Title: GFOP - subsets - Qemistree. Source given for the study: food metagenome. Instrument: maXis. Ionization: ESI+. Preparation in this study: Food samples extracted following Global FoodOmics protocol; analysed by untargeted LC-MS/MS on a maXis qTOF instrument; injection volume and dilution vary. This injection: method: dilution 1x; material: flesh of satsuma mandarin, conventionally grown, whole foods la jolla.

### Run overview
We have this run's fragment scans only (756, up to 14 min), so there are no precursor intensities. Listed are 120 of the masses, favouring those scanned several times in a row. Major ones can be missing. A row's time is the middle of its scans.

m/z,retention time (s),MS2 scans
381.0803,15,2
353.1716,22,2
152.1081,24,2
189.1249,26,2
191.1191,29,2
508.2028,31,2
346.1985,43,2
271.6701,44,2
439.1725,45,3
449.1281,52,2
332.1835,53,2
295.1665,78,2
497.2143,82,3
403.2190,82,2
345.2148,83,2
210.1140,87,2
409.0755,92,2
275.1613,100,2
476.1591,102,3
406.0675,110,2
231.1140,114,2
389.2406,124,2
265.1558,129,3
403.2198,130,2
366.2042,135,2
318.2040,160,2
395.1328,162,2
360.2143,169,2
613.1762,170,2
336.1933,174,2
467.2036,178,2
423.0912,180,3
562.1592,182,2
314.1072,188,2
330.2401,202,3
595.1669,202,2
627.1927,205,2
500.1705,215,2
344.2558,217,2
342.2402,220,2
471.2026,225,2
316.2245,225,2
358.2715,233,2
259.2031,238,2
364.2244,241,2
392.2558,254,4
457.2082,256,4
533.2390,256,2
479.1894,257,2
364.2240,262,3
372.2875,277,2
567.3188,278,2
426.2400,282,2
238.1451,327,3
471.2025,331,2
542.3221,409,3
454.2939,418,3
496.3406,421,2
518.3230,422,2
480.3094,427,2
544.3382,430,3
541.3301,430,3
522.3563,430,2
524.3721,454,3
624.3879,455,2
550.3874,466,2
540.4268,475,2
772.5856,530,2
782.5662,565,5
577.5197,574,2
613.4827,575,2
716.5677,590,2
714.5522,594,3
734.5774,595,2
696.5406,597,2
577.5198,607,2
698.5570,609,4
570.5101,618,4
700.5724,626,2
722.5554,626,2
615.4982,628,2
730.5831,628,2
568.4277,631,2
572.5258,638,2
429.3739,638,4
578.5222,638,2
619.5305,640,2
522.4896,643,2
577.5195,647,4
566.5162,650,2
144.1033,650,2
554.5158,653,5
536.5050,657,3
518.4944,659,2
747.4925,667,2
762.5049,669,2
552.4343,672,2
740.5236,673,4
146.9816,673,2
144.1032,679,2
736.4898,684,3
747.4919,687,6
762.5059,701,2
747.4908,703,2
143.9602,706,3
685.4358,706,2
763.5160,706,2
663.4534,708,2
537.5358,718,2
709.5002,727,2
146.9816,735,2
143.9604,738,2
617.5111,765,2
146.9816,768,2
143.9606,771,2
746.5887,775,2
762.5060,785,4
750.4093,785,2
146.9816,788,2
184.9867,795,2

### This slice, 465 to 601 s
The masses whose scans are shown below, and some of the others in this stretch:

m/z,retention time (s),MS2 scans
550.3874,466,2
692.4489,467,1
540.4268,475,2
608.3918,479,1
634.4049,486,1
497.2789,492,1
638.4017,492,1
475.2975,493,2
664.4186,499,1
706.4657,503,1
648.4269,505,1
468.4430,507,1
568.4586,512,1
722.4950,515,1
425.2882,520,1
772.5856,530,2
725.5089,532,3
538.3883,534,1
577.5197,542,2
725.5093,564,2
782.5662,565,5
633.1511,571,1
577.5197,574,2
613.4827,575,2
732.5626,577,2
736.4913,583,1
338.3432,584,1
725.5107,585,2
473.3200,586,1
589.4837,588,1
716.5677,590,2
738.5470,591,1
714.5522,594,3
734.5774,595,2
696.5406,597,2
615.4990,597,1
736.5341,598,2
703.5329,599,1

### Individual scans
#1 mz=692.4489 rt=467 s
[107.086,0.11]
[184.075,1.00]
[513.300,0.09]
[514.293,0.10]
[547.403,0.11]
Ion C35H67NO10P+, likely [M+H]+ of C35H66NO10P; structure open.
Peak assignments: 107.086: C8H11+; 547.403: C33H55O6+

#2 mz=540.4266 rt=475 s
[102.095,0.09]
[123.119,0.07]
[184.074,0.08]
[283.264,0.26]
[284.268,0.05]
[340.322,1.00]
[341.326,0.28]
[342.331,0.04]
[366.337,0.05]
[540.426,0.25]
Ion C31H58NO6+, likely [M+H]+ of C31H57NO6; structure open. Likely class: Fatty Acyls.
Peak assignments: 123.119: C9H15+; 283.264: C18H35O2+; 340.322: C21H42NO2+; 366.337: C23H44NO2+; 540.426: C31H58NO6+ precursor
Candidates for C31H57NO6 [M+H]+, with the chance of each: CCCCCCCCCCCCCCCC(=O)OCCN1C(C)(C)CC(OC(=O)CCC(=O)O)CC1(C)C (in silico) 0.23; none of these 0.77

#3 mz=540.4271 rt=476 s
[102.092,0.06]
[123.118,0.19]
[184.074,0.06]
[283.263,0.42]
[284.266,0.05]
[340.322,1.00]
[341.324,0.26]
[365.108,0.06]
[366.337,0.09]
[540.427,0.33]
Ion C31H58NO6+, likely [M+H]+ of C31H57NO6; structure open. Likely class: Fatty Acyls.
Peak assignments: 102.092: C5H12NO+; 123.118: C9H15+; 283.263: C18H35O2+; 340.322: C21H42NO2+; 366.337: C23H44NO2+; 540.427: C31H58NO6+ precursor
Candidates for C31H57NO6 [M+H]+, with the chance of each: CCCCCCCCCCCCCCCC(=O)OCCN1C(C)(C)CC(OC(=O)CCC(=O)O)CC1(C)C (in silico) 0.23; none of these 0.77

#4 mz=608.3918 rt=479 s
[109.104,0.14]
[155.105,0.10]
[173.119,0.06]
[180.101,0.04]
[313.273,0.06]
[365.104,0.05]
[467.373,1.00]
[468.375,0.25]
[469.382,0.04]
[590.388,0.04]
The ion is C30H59NO9P+. Likely class: Glycerophospholipids.
Peak assignments: 173.119: C9H17O3+; 467.373: C28H51O5+; 469.382: C28H54O3P+; 590.388: C30H57NO8P+

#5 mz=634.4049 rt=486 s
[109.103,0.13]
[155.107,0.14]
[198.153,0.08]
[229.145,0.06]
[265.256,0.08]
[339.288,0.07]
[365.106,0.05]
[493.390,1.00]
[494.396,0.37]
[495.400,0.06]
Ion formula probably C32H61NO9P+.
Peak assignments: 109.103: C8H13+; 155.107: C9H15O2+; 229.145: C12H21O4+; 265.256: C18H33O+; 365.106: C14H22O9P+; 493.390: C30H53O5+

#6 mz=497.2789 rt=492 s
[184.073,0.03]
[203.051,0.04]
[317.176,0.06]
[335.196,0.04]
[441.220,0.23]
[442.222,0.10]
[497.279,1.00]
Tentatively bis(2,4-ditert-butylphenyl) hydrogen phosphate, CC(C)(C)c1ccc(OP(=O)(O)Oc2ccc(C(C)(C)C)cc2C(C)(C)C)c(C(C)(C)C)c1 (C28H43O4P, [M+Na]+). Likely class: Organic phosphoric acids and derivatives. This ion alone may not settle the call.
Peak assignments: 441.220: C24H35NaO4P+; 497.279: C28H43NaO4P+ precursor

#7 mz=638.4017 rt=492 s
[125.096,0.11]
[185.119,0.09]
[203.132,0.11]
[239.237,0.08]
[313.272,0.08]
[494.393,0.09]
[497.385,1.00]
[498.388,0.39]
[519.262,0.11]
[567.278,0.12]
Tentatively the lipid PE 26:1;O2 (C31H60NO10P, [M+H]+).
Peak assignments: 125.096: C8H13O+; 185.119: C10H17O3+; 239.237: C16H31O+; 497.385: C29H53O6+

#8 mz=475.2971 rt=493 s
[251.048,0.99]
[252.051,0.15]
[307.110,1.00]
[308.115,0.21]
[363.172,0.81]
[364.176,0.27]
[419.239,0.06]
Appears at about the same time as scan 6, and together they fit one molecule, C28H43O4P, as [M+Na]+ there and [M+H]+ here. Tentatively bis(2,4-ditert-butylphenyl) hydrogen phosphate, CC(C)(C)c1ccc(OP(=O)(O)Oc2ccc(C(C)(C)C)cc2C(C)(C)C)c(C(C)(C)C)c1 (C28H43O4P, [M+H]+). Likely class: Organic phosphoric acids and derivatives.
Peak assignments: 251.048: C12H12O4P+; 307.110: C16H20O4P+; 363.172: C20H28O4P+; 419.239: C24H36O4P+
Candidates for C28H43O4P [M+H]+, with the chance of each: bis(2,4-ditert-butylphenyl) hydrogen phosphate, CC(C)(C)c1ccc(OP(=O)(O)Oc2ccc(C(C)(C)C)cc2C(C)(C)C)c(C(C)(C)C)c1 0.57; none of these 0.43

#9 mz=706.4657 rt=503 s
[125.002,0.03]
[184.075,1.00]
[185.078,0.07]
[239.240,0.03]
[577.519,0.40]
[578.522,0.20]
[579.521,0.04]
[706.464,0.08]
Lipid PS 30:1 (C36H68NO10P, [M+H]+); chains and positions are not fixed.
Peak assignments: 184.075: C5H15NO4P+; 706.464: C36H69NO10P+ precursor

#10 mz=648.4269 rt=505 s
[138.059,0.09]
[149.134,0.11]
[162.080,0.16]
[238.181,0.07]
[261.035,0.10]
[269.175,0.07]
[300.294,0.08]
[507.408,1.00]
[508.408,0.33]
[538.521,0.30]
The ion is C33H63NO9P+. Likely class: Glycerophospholipids.
Peak assignments: 149.134: C11H17+; 238.181: C14H24NO2+; 269.175: C15H25O4+; 300.294: C18H38NO2+; 507.408: C31H55O5+

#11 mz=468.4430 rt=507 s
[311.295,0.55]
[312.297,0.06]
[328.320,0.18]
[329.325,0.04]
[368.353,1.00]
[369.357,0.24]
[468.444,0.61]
[M+H]+ of C29H57NO3; a weak lead is CCCCCCCCCCCCCCCCCC(=O)OCCN1C(C)(C)CC(O)CC1(C)C or something close to it. Likely class: Fatty Acyls.
Peak assignments: 311.295: C20H39O2+; 368.353: C23H46NO2+; 468.444: C29H58NO3+ precursor

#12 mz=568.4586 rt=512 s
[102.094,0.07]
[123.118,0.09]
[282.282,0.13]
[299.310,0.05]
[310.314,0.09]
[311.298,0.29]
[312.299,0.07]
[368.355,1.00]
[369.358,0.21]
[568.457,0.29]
Ion C33H62NO6+, likely [M+H]+ of C33H61NO6; structure open.
Peak assignments: 123.118: C9H15+; 282.282: C18H36NO+; 310.314: C20H40NO+; 311.298: C20H39O2+; 368.355: C23H46NO2+; 568.457: C33H62NO6+ precursor
Candidates for C33H61NO6 [M+H]+, with the chance of each: CCCCCCCCCCCCCCCCCC(=O)OCCN1C(C)(C)CC(OC(=O)CCC(=O)O)CC1(C)C (in silico) 0.21; none of these 0.79

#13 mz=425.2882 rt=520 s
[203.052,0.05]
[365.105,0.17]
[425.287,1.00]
Ion formula probably C22H42NaO6+. This ion alone may not settle the call.

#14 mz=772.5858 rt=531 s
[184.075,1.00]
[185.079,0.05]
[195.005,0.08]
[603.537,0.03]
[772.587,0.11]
Ion formula probably C43H83NO8P+.

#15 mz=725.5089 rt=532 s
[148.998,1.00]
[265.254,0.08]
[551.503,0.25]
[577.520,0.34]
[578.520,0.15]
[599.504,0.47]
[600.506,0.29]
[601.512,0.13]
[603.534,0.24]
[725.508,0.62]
Ion C39H75NaO8P+, likely [M+Na]+ of C39H75O8P; structure open. Likely class: Glycerophospholipids.
Peak assignments: 148.998: C2H7NaO4P+; 599.504: C37H68NaO4+

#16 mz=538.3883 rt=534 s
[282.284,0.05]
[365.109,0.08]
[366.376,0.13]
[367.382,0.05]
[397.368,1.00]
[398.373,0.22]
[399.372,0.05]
Level 3: LPE 22:0 | C27H56NO7P | [M+H]+.
Peak assignments: 282.284: C18H36NO+; 366.376: C24H48NO+; 397.368: C25H49O3+

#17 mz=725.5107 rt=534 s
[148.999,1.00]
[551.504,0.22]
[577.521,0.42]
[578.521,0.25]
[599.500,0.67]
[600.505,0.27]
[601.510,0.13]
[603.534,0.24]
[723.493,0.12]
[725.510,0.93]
Ion C39H75NaO8P+, likely [M+Na]+ of C39H75O8P; structure open. Likely class: Glycerophospholipids.
Peak assignments: 148.999: C2H7NaO4P+; 725.510: C39H75NaO8P+ precursor

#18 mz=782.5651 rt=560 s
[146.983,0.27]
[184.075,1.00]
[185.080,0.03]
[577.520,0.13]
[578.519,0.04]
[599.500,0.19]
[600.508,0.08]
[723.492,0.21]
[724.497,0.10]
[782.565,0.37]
Ion formula probably C42H82NNaO8P+.
Peak assignments: 146.983: C2H5NaO4P+; 723.492: C39H73NaO8P+

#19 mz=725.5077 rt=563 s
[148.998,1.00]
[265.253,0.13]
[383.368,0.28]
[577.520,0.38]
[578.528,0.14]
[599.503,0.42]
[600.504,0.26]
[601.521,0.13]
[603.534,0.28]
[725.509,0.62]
Ion C39H75NaO8P+, likely [M+Na]+ of C39H75O8P; structure open. Likely class: Glycerophospholipids.
Peak assignments: 148.998: C2H7NaO4P+; 601.521: C37H70NaO4+; 725.509: C39H75NaO8P+ precursor

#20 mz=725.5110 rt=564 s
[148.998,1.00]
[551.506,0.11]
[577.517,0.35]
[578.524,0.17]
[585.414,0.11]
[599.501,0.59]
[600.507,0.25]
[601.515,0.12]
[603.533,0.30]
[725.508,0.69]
Ion C39H75NaO8P+, likely [M+Na]+ of C39H75O8P; structure open. Likely class: Glycerophospholipids.
Peak assignments: 148.998: C2H7NaO4P+; 725.508: C39H75NaO8P+ precursor

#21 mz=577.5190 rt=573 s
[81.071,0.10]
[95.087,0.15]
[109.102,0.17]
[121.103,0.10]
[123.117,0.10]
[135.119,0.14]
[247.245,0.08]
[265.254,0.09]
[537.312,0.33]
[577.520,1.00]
The ion is C37H69O4+. Likely class: Glycerolipids.
Peak assignments: 81.071: C6H9+; 95.087: C7H11+; 109.102: C8H13+; 121.103: C9H13+; 123.117: C9H15+; 135.119: C10H15+; 247.245: C18H31+; 265.254: C18H33O+; 577.520: C37H69O4+ precursor

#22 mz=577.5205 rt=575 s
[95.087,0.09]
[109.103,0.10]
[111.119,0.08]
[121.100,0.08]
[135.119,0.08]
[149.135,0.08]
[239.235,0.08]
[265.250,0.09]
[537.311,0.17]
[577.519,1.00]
The ion is C37H69O4+.
Peak assignments: 95.087: C7H11+; 109.103: C8H13+; 111.119: C8H15+; 135.119: C10H15+; 149.135: C11H17+; 577.519: C37H69O4+ precursor

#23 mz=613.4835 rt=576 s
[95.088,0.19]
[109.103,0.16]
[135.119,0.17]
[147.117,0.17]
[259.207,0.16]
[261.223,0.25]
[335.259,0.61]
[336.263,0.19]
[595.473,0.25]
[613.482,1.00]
Ion formula probably C39H65O5+.
Peak assignments: 95.088: C7H11+; 109.103: C8H13+; 135.119: C10H15+; 147.117: C11H15+; 259.207: C18H27O+; 261.223: C18H29O+; 335.259: C21H35O3+; 595.473: C39H63O4+; 613.482: C39H65O5+ precursor

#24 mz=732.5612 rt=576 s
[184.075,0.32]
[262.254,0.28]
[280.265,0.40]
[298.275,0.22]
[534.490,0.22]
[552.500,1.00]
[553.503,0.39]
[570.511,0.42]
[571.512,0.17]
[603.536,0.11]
Losses from the precursor: C6H10O5 to 570.511, C6H12O6 to 552.500. Candidate ion formulas, none certain: C40H79NO8P+, score 0.19; C40H78NO10+, score 0.14.

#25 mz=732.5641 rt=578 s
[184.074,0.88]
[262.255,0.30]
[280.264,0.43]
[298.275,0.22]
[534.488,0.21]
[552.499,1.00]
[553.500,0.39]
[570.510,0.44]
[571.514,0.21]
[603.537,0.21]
Losses from the precursor: C6H10O5 to 570.510, C6H12O6 to 552.499.

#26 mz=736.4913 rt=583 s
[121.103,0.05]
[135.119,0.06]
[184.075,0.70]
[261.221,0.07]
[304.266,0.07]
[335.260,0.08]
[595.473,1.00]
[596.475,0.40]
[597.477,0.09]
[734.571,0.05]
The ion is C41H71NO8P+. Likely class: Glycerophospholipids.
Peak assignments: 121.103: C9H13+; 135.119: C10H15+; 184.075: C5H15NO4P+; 261.221: C18H29O+; 304.266: C20H34NO+; 335.260: C21H35O3+

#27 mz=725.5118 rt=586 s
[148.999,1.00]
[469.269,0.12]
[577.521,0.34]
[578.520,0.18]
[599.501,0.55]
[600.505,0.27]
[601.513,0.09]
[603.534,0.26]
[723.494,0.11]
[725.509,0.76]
Ion C39H75NaO8P+, likely [M+Na]+ of C39H75O8P; structure open. Likely class: Glycerophospholipids.
Peak assignments: 148.999: C2H7NaO4P+; 469.269: C23H43NaO6P+; 725.509: C39H75NaO8P+ precursor

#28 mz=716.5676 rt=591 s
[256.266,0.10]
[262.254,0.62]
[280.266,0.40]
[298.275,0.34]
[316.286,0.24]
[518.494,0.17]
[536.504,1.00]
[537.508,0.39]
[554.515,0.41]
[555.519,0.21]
Ion C40H78NO9+, likely [M+H]+ of C40H77NO9; structure open. Likely class: Fatty Acyls.
Peak assignments: 256.266: C16H34NO+; 262.254: C18H32N+; 280.266: C18H34NO+; 298.275: C18H36NO2+; 316.286: C18H38NO3+; 518.494: C34H64NO2+; 536.504: C34H66NO3+; 554.515: C34H68NO4+; 555.519: C38H67O2+

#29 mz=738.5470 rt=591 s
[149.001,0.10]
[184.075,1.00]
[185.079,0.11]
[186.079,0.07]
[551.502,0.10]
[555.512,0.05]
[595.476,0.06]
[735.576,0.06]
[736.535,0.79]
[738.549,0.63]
Elutes with scan 28, and together they fit one molecule, C40H77NO9, as [M+H]+ there and [M+Na]+ here. From this scan alone: [M+H]+ of PC O-34:5, C42H76NO7P (rule-based lipid annotation).
Peak assignments: 149.001: C4H6O4P+; 184.075: C5H15NO4P+; 738.549: C42H77NO7P+ precursor

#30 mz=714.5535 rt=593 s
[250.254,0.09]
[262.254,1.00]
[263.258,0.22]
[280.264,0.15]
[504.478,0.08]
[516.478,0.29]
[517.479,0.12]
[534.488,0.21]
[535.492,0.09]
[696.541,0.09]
Tentatively the lipid HexCer 34:2;O3 (C40H75NO9, [M+H]+).
Peak assignments: 250.254: C17H32N+; 262.254: C18H32N+; 280.264: C18H34NO+; 504.478: C33H62NO2+; 534.488: C34H64NO3+; 696.541: C40H74NO8+

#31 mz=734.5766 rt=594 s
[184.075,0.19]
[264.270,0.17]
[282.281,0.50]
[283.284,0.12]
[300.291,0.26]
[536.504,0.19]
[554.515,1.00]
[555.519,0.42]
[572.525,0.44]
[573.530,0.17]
Ion C40H80NO10+, likely [M+H]+ of C40H79NO10; structure open. Likely class: Sphingolipids.
Peak assignments: 264.270: C18H34N+; 282.281: C18H36NO+; 300.291: C18H38NO2+; 536.504: C34H66NO3+; 554.515: C34H68NO4+; 572.525: C34H70NO5+

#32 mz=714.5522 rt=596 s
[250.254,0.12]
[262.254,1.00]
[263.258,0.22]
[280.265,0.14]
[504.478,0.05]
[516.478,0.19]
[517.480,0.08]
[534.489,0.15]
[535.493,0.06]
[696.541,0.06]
Tentatively the lipid HexCer 34:2;O3 (C40H75NO9, [M+H]+).
Peak assignments: 250.254: C17H32N+; 262.254: C18H32N+; 280.265: C18H34NO+; 504.478: C33H62NO2+; 534.489: C34H64NO3+; 696.541: C40H74NO8+

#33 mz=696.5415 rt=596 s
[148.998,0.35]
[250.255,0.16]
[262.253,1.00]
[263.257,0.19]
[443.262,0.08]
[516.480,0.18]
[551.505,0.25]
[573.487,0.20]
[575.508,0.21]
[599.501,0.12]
Elutes with scan 30, and together they fit one molecule, C40H75NO9, as [M+H]+ there and [M+H-H2O]+ here. Without that clue: Tentatively the lipid HexCer 34:3;O2 (C40H73NO8, [M+H]+).
Peak assignments: 250.255: C17H32N+; 262.253: C18H32N+; 516.480: C34H62NO2+; 551.505: C35H67O4+; 573.487: C37H65O4+; 575.508: C37H67O4+

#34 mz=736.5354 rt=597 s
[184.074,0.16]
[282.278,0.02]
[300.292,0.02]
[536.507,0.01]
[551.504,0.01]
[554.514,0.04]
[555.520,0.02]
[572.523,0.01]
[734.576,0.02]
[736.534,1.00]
Appears at about the same time as scan 30, and the two masses fit one molecule, C40H75NO9, as [M+H]+ there and [M+Na]+ here. Without that clue: Ion formula probably C42H75NO7P+. This scan alone may not settle the call.
Peak assignments: 184.074: C5H15NO4P+; 300.292: C18H38NO2+; 536.507: C34H66NO3+; 736.534: C42H75NO7P+ precursor

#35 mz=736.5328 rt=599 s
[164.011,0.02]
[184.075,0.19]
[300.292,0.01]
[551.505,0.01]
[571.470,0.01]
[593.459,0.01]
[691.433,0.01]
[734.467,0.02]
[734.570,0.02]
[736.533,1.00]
Elutes with scan 30, and the two masses fit one molecule, C40H75NO9, as [M+H]+ there and [M+Na]+ here. Without that clue: Lipid: PC O-34:6 (C42H74NO7P, [M+H]+).
Peak assignments: 164.011: C4H7NO4P+; 184.075: C5H15NO4P+; 300.292: C18H38NO2+; 551.505: C35H67O4+; 736.533: C42H75NO7P+ precursor

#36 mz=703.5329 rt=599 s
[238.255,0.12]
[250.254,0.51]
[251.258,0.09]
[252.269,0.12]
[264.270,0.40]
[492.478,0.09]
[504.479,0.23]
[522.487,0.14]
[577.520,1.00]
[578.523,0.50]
Ion C39H76O8P+, likely [M+H]+ of C39H75O8P; structure open. Likely class: Glycerophospholipids.
Candidates for C39H75O8P [M+H]+, with the chance of each: 1-palmitoyl-2-oleoyl-glycero-3-phosphoethanol, CCCCCCCCC=CCCCCCCCC(=O)OC(COC(=O)CCCCCCCCCCCCCCC)COP(=O)(O)OCC 0.15; CCCCCCCCC=CCCCCCCCC(=O)OCC(COP(=O)(O)OCC)OC(=O)CCCCCCCCCCCCCCC 0.06; CCCCCCCCC=CCCCCCCCCCCCC(=O)OC(COC(=O)CCCCCCCCCCC)COP(=O)(O)OCC 0.06; CCCCCCCCCC=CCCCCCCCCCC(=O)OC(COC(=O)CCCCCCCCCCCC)COP(=O)(O)OCC 0.06; CCCCCCCCCC=CCCCCCCCC(=O)OC(COC(=O)CCCCCCCCCCCCCC)COP(=O)(O)OCC 0.05; none of these 0.62

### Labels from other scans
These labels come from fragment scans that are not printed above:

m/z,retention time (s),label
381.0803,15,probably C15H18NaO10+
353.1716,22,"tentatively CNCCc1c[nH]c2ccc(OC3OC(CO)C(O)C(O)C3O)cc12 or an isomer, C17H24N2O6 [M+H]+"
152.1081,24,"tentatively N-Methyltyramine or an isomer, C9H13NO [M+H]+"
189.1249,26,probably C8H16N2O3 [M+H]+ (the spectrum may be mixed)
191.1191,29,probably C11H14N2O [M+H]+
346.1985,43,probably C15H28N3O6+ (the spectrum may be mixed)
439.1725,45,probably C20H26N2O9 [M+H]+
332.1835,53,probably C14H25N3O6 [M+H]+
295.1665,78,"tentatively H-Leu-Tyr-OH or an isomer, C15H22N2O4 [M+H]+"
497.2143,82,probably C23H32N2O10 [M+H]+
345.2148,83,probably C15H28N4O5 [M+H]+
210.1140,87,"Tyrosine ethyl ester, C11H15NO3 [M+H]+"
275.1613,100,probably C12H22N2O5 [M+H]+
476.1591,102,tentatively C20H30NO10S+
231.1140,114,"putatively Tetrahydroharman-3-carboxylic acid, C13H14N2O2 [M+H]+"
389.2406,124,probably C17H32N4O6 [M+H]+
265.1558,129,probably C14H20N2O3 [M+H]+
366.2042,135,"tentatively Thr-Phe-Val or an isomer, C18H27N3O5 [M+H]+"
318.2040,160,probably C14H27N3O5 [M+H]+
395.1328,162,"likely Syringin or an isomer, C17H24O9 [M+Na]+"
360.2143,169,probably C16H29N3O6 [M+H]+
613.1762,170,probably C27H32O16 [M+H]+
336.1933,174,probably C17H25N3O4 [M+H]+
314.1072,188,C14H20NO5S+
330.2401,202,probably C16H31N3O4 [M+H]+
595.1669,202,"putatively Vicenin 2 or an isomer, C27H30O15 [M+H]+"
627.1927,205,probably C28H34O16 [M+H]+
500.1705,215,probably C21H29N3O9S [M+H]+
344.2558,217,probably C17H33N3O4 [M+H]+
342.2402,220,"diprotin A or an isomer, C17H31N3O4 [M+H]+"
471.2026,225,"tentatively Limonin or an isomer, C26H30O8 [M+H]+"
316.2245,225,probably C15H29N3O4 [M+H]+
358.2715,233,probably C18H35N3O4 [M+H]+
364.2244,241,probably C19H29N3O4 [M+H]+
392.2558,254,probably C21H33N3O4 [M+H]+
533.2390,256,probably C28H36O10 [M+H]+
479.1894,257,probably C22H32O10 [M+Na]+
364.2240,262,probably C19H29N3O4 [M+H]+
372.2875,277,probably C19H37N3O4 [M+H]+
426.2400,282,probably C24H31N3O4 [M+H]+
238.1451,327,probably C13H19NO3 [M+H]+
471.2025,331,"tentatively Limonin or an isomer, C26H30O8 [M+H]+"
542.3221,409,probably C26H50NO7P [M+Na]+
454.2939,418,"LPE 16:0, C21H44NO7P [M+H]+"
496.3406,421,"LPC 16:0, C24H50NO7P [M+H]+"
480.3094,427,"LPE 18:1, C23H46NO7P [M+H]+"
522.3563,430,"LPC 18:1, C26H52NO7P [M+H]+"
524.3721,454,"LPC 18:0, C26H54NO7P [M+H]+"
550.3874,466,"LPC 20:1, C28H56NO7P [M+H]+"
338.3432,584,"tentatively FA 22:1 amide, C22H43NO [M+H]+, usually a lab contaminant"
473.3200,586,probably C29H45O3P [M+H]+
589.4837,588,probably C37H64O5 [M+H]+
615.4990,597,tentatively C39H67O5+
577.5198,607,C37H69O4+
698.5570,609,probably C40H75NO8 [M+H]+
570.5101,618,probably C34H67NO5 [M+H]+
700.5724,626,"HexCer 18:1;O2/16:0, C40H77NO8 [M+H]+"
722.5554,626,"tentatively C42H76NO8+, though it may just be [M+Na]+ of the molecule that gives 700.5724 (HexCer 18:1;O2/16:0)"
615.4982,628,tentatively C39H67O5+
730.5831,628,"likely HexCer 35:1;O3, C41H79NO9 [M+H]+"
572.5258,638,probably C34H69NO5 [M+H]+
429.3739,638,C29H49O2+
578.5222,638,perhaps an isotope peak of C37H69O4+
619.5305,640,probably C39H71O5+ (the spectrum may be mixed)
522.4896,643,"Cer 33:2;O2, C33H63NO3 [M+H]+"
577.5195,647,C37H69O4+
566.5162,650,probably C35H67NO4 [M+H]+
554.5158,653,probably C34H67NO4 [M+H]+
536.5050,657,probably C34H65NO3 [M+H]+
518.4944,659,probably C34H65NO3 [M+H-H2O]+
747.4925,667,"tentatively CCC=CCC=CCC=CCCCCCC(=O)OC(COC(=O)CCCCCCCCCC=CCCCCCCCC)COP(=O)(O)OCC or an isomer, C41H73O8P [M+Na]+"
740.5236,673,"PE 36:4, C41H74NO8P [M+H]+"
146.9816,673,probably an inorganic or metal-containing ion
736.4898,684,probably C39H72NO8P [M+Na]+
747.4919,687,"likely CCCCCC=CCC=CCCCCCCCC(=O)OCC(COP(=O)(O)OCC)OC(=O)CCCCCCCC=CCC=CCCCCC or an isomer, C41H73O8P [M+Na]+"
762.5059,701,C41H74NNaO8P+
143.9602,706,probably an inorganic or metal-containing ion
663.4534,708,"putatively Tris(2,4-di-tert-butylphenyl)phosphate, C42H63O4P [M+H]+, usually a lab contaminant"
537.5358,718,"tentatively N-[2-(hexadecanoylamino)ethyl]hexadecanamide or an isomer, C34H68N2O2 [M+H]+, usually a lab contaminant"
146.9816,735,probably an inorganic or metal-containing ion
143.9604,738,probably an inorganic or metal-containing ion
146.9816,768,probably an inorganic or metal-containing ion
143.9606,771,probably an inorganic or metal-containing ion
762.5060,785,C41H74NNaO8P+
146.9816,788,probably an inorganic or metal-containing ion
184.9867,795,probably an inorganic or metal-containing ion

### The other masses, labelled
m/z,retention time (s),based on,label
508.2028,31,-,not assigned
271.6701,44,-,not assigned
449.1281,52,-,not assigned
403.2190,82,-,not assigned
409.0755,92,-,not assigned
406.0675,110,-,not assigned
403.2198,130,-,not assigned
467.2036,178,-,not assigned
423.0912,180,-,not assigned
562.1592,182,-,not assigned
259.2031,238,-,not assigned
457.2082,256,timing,probably [M+H]+ of the molecule that gives 479.1894 (C22H32O10)
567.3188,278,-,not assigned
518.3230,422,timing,probably [M+Na]+ of the molecule that gives 496.3406 (LPC 16:0)
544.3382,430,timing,probably [M+Na]+ of the molecule that gives 522.3563 (LPC 18:1)
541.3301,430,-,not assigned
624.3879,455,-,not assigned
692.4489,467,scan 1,probably C35H66NO10P [M+H]+
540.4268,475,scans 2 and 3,probably C31H57NO6 [M+H]+
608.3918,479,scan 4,C30H59NO9P+
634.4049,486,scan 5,tentatively C32H61NO9P+
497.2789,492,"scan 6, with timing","probably [M+Na]+ of the molecule that gives 475.2975 (C28H43O4P), usually a lab contaminant"
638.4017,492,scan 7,"tentatively PE 26:1;O2, C31H60NO10P [M+H]+"
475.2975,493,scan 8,"tentatively bis(2,4-ditert-butylphenyl) hydrogen phosphate, C28H43O4P [M+H]+, usually a lab contaminant"
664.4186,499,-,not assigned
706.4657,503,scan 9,"PS 30:1, C36H68NO10P [M+H]+"
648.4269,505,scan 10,C33H63NO9P+
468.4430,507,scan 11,"tentatively CCCCCCCCCCCCCCCCCC(=O)OCCN1C(C)(C)CC(O)CC1(C)C or an isomer, C29H57NO3 [M+H]+, usually a lab contaminant"
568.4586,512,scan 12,probably C33H61NO6 [M+H]+
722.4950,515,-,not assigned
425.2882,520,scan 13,tentatively C22H42NaO6+
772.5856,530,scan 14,tentatively C43H83NO8P+
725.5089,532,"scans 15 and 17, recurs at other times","probably C39H75O8P [M+Na]+ (perhaps background, or a peak's tail)"
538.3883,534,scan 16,"LPE 22:0, C27H56NO7P [M+H]+"
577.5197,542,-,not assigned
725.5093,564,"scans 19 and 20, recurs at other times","probably C39H75O8P [M+Na]+ (perhaps background, or a peak's tail)"
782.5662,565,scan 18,tentatively C42H82NNaO8P+
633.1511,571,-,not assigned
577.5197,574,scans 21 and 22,C37H69O4+
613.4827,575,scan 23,tentatively C39H65O5+
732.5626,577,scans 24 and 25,not assigned
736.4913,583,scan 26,C41H71NO8P+
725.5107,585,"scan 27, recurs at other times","probably C39H75O8P [M+Na]+ (perhaps background, or a peak's tail)"
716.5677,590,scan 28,probably C40H77NO9 [M+H]+
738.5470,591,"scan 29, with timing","PC O-34:5, C42H76NO7P [M+H]+, though it may just be [M+Na]+ of the molecule that gives 716.5677 (C40H77NO9)"
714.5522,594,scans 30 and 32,"tentatively HexCer 34:2;O3, C40H75NO9 [M+H]+"
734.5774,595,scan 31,probably C40H79NO10 [M+H]+
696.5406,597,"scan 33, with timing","tentatively HexCer 34:3;O2, C40H73NO8 [M+H]+, though it may just be [M+H-H2O]+ of the molecule that gives 714.5522 (tentatively HexCer 34:2;O3)"
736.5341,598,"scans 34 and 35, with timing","PC O-34:6, C42H74NO7P [M+H]+, though it may just be [M+Na]+ of the molecule that gives 714.5522 (tentatively HexCer 34:2;O3)"
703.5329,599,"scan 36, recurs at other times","probably C39H75O8P [M+H]+ (perhaps background, or a peak's tail)"
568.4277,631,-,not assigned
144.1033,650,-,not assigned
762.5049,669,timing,probably [M+Na]+ of the molecule that gives 740.5236 (PE 36:4)
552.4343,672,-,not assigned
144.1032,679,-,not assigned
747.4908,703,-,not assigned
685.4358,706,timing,"probably [M+Na]+ of the molecule that gives 663.4534 (putatively Tris(2,4-di-tert-butylphenyl)phosphate), usually a lab contaminant"
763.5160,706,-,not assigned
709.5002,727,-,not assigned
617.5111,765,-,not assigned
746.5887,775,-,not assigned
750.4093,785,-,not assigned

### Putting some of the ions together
- At 257 s, 2 masses probably come from one molecule, C22H32O10: 479.1894 [M+Na]+ and 457.2082 [M+H]+.
- At 421 s, 2 masses probably come from one molecule, LPC 16:0 (C24H50NO7P): 496.3406 [M+H]+ and 518.3230 [M+Na]+.
- At 430 s, 2 masses probably come from one molecule, LPC 18:1 (C26H52NO7P): 522.3563 [M+H]+ and 544.3382 [M+Na]+.
- At 493 s, 2 masses probably come from one molecule, tentatively bis(2,4-ditert-butylphenyl) hydrogen phosphate (C28H43O4P), usually a lab contaminant: 475.2975 [M+H]+ and 497.2789 [M+Na]+.
- At 673 s, 2 masses probably come from one molecule, PE 36:4 (C41H74NO8P): 740.5236 [M+H]+ and 762.5049 [M+Na]+.
- At 708 s, 2 masses probably come from one molecule, putatively Tris(2,4-di-tert-butylphenyl)phosphate (C42H63O4P), usually a lab contaminant: 663.4534 [M+H]+ and 685.4358 [M+Na]+.